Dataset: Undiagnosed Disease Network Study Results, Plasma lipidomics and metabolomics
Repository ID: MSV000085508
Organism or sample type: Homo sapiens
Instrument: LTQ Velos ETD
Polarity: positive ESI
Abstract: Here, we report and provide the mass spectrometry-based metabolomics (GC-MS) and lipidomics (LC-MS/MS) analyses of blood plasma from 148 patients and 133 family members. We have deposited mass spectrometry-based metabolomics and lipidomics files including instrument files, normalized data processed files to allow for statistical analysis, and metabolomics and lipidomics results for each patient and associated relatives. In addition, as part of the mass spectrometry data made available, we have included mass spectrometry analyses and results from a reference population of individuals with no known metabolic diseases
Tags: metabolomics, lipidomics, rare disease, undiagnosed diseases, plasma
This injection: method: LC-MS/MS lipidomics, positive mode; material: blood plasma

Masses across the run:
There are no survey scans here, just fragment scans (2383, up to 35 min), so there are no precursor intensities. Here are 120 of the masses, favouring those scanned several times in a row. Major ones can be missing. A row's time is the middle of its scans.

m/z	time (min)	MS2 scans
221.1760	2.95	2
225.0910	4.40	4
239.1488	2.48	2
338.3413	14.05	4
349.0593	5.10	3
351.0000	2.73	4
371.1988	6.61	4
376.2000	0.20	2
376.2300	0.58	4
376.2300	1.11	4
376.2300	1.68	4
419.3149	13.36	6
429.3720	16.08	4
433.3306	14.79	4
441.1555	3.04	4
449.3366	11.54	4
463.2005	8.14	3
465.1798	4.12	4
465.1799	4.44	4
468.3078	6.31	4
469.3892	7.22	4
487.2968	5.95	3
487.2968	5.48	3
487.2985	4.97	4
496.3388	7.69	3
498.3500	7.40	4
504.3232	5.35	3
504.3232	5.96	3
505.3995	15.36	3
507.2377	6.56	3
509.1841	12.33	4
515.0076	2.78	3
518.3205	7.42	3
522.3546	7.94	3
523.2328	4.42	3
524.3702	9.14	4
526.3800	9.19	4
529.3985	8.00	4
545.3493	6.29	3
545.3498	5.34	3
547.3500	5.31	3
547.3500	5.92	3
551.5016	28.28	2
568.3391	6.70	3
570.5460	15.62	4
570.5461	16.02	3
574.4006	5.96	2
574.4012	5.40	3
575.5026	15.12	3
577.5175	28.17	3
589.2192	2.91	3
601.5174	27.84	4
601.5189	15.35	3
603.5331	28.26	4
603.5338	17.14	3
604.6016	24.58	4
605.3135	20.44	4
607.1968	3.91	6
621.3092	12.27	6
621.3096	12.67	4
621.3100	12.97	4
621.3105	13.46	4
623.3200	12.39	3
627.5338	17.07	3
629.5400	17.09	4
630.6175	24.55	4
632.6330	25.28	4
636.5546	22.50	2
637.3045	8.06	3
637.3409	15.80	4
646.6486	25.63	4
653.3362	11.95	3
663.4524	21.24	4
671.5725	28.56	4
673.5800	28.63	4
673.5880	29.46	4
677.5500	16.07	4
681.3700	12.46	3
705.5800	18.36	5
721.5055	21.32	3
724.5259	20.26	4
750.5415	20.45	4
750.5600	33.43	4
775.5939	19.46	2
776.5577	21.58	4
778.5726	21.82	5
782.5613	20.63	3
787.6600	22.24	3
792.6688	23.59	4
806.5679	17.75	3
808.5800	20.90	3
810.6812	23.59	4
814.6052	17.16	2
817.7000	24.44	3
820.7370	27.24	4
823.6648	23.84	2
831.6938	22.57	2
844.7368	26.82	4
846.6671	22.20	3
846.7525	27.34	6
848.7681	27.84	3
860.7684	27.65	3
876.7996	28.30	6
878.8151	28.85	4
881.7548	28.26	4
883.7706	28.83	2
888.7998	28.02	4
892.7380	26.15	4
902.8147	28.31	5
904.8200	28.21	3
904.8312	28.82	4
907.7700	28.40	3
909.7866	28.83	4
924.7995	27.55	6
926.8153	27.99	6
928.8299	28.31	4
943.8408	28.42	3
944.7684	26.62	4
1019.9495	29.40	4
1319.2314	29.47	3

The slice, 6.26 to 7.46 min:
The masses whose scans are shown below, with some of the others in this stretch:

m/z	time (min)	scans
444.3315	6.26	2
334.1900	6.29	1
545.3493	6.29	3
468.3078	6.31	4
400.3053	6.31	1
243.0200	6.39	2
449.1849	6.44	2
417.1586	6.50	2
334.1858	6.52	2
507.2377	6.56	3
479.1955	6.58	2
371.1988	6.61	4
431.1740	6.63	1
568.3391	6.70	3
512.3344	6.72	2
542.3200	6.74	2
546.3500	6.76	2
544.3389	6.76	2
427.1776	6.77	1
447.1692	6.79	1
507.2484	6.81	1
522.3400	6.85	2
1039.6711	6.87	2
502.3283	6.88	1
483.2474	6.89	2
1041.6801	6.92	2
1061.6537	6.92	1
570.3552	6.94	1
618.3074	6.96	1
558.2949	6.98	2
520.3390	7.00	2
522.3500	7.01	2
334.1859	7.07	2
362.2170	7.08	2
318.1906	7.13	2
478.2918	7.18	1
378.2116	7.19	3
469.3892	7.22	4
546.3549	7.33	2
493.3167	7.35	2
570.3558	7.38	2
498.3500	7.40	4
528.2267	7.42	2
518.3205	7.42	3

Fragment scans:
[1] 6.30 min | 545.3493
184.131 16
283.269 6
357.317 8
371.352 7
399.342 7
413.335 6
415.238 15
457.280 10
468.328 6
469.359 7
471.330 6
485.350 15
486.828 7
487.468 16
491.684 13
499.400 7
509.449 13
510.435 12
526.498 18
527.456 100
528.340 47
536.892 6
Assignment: Tentative composition C31H50N2O4P+. This ion alone may not settle the call.

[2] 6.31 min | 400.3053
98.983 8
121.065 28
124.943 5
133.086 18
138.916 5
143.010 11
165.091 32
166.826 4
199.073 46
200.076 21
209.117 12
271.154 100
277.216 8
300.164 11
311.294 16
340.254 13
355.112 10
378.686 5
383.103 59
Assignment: Tentatively Triton X-45(n=4), CC(C)(C)CC(C)(C)c1ccc(OCCOCCOCCOCCO)cc1 (C22H38O5, [M+NH4]+). Estimated probability 0.69.
Peak assignments:
- 121.065 = C8H9O+
- 165.091 = C10H13O2+
- 209.117 = C12H17O3+
- 271.154 = C14H23O5+
- 311.294 = C20H39O2+ loss of C2H3NO3
Candidates for C22H38O5 [M+NH4]+, with the chance of each:
- Triton X-45(n=4), CC(C)(C)CC(C)(C)c1ccc(OCCOCCOCCOCCO)cc1 (0.69)
- something else (0.31)

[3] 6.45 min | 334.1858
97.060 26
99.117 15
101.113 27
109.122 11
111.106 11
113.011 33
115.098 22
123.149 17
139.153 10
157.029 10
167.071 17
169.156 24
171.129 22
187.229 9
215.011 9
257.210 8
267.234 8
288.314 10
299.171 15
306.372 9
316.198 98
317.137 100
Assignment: The ion is C15H28NO7+. This scan alone may not settle the call.

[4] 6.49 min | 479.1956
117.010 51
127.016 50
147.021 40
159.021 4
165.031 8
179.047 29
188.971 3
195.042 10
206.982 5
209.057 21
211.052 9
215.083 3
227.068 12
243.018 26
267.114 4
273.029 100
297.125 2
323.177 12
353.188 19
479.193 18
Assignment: Likely formula C21H36O8P2 ([M+H]+, ion C21H37O8P2+). Estimated probability 0.81.
Peak assignments:
- 127.016 = C2H8O4P+
- 147.021 = C5H8O3P+
- 165.031 = C5H10O4P+
- 179.047 = C6H12O4P+
- 195.042 = C6H12O5P+
- 206.982 = C2H9O7P2+
- 209.057 = C7H14O5P+
- 211.052 = C10H12O3P+
- 243.018 = C6H13O6P2+
- 273.029 = C7H15O7P2+
- 323.177 = C18H28O3P+
- 353.188 = C19H30O4P+
- 479.193 = precursor
Candidates for C21H36O8P2 [M+H]+, with the chance of each:
- COP(=O)(OC)OCC1(CO)COP(Oc2ccc(C(C)(C)C)cc2C(C)(C)C)OC1 (in silico) (0.13)
- something else (0.87)

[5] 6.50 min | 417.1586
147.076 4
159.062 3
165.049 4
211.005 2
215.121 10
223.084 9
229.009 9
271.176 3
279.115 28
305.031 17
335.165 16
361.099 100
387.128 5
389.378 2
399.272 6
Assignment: Tentative composition C19H31O6P2+. This scan alone may not settle the call.

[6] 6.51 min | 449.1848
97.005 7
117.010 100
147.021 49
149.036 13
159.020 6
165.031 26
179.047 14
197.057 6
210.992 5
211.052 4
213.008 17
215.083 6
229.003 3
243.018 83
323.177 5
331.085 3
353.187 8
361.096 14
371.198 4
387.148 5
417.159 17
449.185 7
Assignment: Tentative composition C20H35O7P2+. Estimated probability 0.58.
Peak assignments:
- 97.005 = CH6O3P+
- 147.021 = C5H8O3P+
- 149.036 = C5H10O3P+
- 159.020 = C6H8O3P+
- 165.031 = C5H10O4P+
- 179.047 = C6H12O4P+
- 210.992 = C5H9O5P2+
- 211.052 = C10H12O3P+
- 213.008 = C5H11O5P2+
- 215.083 = C10H16O3P+
- 243.018 = C6H13O6P2+
- 323.177 = C18H28O3P+
- 353.187 = C19H30O4P+ loss of CH5O3P
- 361.096 = C15H23O6P2+ loss of C5H12O
- 387.148 = C18H29O5P2+ loss of C2H6O2
- 417.159 = C19H31O6P2+ loss of CH4O
- 449.185 = precursor

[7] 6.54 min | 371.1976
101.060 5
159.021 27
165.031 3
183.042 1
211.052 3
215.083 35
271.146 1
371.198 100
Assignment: Likely metal adduct ion. Estimated probability 0.51.

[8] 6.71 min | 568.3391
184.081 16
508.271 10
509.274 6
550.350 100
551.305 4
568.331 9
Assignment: The ion is C30H51NO7P+. This scan alone may not settle the call. Much of the strong signal is not assigned to this ion.

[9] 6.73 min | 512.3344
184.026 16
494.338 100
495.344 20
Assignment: Tentative composition C24H51NO8P+. This scan alone may not settle the call. Much of the strong signal is not assigned to this ion.

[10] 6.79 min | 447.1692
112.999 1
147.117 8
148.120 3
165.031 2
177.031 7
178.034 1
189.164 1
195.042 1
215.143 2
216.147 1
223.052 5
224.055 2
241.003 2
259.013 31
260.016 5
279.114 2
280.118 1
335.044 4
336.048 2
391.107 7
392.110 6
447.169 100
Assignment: Losses from the precursor: C4H8 to 391.107. Small ions: 147.117 C11H15+.

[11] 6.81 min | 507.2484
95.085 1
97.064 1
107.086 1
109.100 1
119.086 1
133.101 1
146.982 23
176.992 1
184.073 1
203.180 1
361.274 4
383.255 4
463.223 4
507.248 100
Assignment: Tentative composition C25H41NaO7P+. Estimated probability 0.59.
Peak assignments:
- 95.085 = C7H11+
- 146.982 = C2H5NaO4P+
- 361.274 = C23H37O3+
- 383.255 = C23H36NaO3+
- 507.248 = precursor
Candidates for C25H41O7P [M+Na]+, with the chance of each:
- CCCCCC=CCC=CCC=CCC=CCCCC(=O)OCC(O)COP1(=O)OCCO1 (in silico) (0.07)
- CCCCCC=CCC=CCC=CCC=CCCCC(=O)OC(CO)COP1(=O)OCCO1 (in silico) (0.03)
- something else (0.90)

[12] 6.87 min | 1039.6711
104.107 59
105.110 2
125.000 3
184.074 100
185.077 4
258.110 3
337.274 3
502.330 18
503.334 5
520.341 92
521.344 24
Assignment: Tentative composition C52H101N2O14P2+. Estimated probability 0.84. Class: Glycerophospholipids.
Peak assignments:
- 104.107 = C5H14NO+
- 184.074 = C5H15NO4P+

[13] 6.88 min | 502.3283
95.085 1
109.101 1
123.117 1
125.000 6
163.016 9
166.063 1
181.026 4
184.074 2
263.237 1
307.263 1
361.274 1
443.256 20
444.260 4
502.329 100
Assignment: Probably LPC O-18:4, C26H48NO6P, as [M+H]+. Estimated probability 0.87.
Peak assignments:
- 95.085 = C7H11+
- 125.000 = C2H6O4P+
- 163.016 = C5H8O4P+
- 181.026 = C5H10O5P+
- 184.074 = C5H15NO4P+
- 263.237 = C18H31O+
- 307.263 = C20H35O2+
- 443.256 = C23H40O6P+ loss of C3H9N
- 502.329 = precursor

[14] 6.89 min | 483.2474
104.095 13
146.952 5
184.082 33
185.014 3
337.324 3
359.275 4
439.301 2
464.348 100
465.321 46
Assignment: Tentative composition C23H41NaO7P+. This ion alone may not settle the call. Much of the strong signal is not assigned to this ion.

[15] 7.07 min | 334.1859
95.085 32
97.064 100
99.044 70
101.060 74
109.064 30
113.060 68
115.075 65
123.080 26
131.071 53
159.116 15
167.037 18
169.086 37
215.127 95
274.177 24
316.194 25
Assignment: Likely formula C15H24O7 ([M+NH4]+, ion C15H28NO7+). This scan alone may not settle the call. Estimated probability 0.75.
Peak assignments:
- 95.085 = C7H11+
- 97.064 = C6H9O+
- 99.044 = C5H7O2+
- 101.060 = C5H9O2+
- 109.064 = C7H9O+
- 113.060 = C6H9O2+
- 115.075 = C6H11O2+
- 123.080 = C8H11O+
- 131.071 = C6H11O3+
- 169.086 = C9H13O3+
- 215.127 = C11H19O4+

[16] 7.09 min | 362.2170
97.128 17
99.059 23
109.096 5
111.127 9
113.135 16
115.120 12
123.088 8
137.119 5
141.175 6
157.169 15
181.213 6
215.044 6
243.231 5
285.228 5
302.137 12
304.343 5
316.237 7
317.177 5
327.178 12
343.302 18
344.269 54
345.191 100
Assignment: The ion is C17H32NO7+. This scan alone may not settle the call.

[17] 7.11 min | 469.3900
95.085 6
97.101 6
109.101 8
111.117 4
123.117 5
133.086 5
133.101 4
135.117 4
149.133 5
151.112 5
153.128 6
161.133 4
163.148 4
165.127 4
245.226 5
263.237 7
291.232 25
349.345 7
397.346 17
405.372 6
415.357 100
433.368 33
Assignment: Likely formula C28H52O5 ([M+H]+, ion C28H53O5+). Estimated probability 0.71.
Peak assignments:
- 95.085 = C7H11+
- 97.101 = C7H13+
- 109.101 = C8H13+
- 111.117 = C8H15+
- 123.117 = C9H15+
- 133.101 = C10H13+
- 135.117 = C10H15+
- 149.133 = C11H17+
- 151.112 = C10H15O+
- 153.128 = C10H17O+
- 161.133 = C12H17+
- 245.226 = C18H29+
- 263.237 = C18H31O+
- 349.345 = C24H45O+
- 397.346 = C28H45O+
- 405.372 = C27H49O2+ loss of CH2O2 + H2O
- 415.357 = C28H47O2+ loss of 3 H2O
- 433.368 = C28H49O3+ loss of 2 H2O

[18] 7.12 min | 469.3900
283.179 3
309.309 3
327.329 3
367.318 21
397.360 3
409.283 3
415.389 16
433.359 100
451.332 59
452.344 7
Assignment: Tentative composition C28H53O5+. This scan alone may not settle the call. Much of the strong signal is not assigned to this ion.

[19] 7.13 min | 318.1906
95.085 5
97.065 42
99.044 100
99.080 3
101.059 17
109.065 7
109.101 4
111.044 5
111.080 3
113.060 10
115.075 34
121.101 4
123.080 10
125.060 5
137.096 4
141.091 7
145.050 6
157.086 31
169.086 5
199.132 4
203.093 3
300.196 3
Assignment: Likely formula C15H24O6 ([M+NH4]+, ion C15H28NO6+). Estimated probability 0.88.
Peak assignments:
- 95.085 = C7H11+
- 97.065 = C6H9O+
- 99.044 = C5H7O2+
- 101.059 = C5H9O2+
- 109.065 = C7H9O+
- 111.044 = C6H7O2+
- 113.060 = C6H9O2+
- 115.075 = C6H11O2+
- 121.101 = C9H13+
- 123.080 = C8H11O+
- 125.060 = C7H9O2+
- 137.096 = C9H13O+
- 141.091 = C8H13O2+
- 145.050 = C6H9O4+
- 157.086 = C8H13O3+
- 169.086 = C9H13O3+
Candidates for C15H24O6 [M+NH4]+, with the chance of each:
- CC=COC1C(C2COC(C)(C)O2)OC2OC(C)(C)OC21 (0.11)
- something else (0.89)

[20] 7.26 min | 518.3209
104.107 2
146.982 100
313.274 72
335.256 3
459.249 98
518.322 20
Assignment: A weak lead: LPC 16:0, C24H50NO7P, [M+Na]+. Estimated probability 0.64.
Peak assignments:
- 146.982 = C2H5NaO4P+
- 313.274 = C19H37O3+
- 459.249 = C21H41NaO7P+ loss of C3H9N
- 518.322 = precursor

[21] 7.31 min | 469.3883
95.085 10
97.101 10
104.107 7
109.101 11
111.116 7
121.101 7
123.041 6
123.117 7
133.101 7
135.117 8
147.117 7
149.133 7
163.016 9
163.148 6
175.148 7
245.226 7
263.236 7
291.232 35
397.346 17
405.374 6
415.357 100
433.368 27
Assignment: Likely formula C28H52O5 ([M+H]+, ion C28H53O5+). Estimated probability 0.70.
Peak assignments:
- 95.085 = C7H11+
- 97.101 = C7H13+
- 109.101 = C8H13+
- 111.116 = C8H15+
- 121.101 = C9H13+
- 123.117 = C9H15+
- 133.101 = C10H13+
- 135.117 = C10H15+
- 147.117 = C11H15+
- 149.133 = C11H17+
- 163.148 = C12H19+
- 175.148 = C13H19+
- 245.226 = C18H29+
- 263.236 = C18H31O+
- 397.346 = C28H45O+
- 405.374 = C27H49O2+ loss of CH2O2 + H2O
- 415.357 = C28H47O2+ loss of 3 H2O
- 433.368 = C28H49O3+ loss of 2 H2O

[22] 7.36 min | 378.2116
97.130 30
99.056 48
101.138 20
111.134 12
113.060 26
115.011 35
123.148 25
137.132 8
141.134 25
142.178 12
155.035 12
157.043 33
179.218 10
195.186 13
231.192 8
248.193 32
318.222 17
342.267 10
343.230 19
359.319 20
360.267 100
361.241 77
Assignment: Small ions: 137.132 C10H17+, 113.060 C6H9O2+, 99.056 C4H7N2O+.

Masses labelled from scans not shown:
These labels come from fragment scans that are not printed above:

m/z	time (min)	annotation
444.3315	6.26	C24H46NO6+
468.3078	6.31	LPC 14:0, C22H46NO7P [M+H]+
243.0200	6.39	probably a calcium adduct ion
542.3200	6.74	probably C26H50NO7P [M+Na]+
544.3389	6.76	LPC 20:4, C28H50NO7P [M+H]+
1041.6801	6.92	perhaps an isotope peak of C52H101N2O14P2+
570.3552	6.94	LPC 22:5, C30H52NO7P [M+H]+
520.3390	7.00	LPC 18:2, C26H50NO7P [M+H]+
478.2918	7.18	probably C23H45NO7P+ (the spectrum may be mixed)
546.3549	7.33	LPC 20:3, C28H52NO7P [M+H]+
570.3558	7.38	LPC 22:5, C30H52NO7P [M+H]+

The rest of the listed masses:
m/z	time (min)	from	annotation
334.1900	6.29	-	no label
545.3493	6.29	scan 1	tentatively C31H50N2O4P+
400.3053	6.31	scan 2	tentatively Triton X-45(n=4), C22H38O5 [M+NH4]+, usually a lab contaminant
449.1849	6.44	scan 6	tentatively C20H35O7P2+
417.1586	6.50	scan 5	tentatively C19H31O6P2+
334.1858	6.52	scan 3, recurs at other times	probably C15H28NO7+ (perhaps background, or a peak's tail)
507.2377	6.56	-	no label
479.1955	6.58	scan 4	probably C21H36O8P2 [M+H]+
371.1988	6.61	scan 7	probably a metal adduct ion
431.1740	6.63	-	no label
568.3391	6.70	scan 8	probably C30H51NO7P+ (the spectrum may be mixed)
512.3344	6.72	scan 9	tentatively C24H51NO8P+ (the spectrum may be mixed)
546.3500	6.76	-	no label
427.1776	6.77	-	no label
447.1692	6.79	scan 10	no label
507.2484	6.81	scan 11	tentatively C25H41NaO7P+
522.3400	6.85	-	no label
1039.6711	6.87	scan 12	tentatively C52H101N2O14P2+
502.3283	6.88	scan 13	likely LPC O-18:4, C26H48NO6P [M+H]+
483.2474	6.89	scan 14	tentatively C23H41NaO7P+ (the spectrum may be mixed)
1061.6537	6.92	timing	probably [2M+Na]+ of the molecule that gives 520.3390 (LPC 18:2)
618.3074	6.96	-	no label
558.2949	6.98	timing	probably [M+K]+ of the molecule that gives 520.3390 (LPC 18:2)
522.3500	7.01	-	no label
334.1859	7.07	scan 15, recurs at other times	probably C15H24O7 [M+NH4]+ (perhaps background, or a peak's tail)
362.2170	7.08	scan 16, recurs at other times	probably C17H32NO7+ (perhaps background, or a peak's tail)
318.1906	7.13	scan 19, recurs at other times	probably C15H24O6 [M+NH4]+ (perhaps background, or a peak's tail)
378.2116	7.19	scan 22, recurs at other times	no label (perhaps background, or a peak's tail)
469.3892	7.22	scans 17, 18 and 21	probably C28H52O5 [M+H]+
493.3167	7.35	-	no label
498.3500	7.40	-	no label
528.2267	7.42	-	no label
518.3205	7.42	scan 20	tentatively LPC 16:0, C24H50NO7P [M+Na]+

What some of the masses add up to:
- At 7.00 min, 3 masses probably come from one molecule, LPC 18:2 (C26H50NO7P): 520.3390 [M+H]+, 558.2949 [M+K]+ and 1061.6537 [2M+Na]+.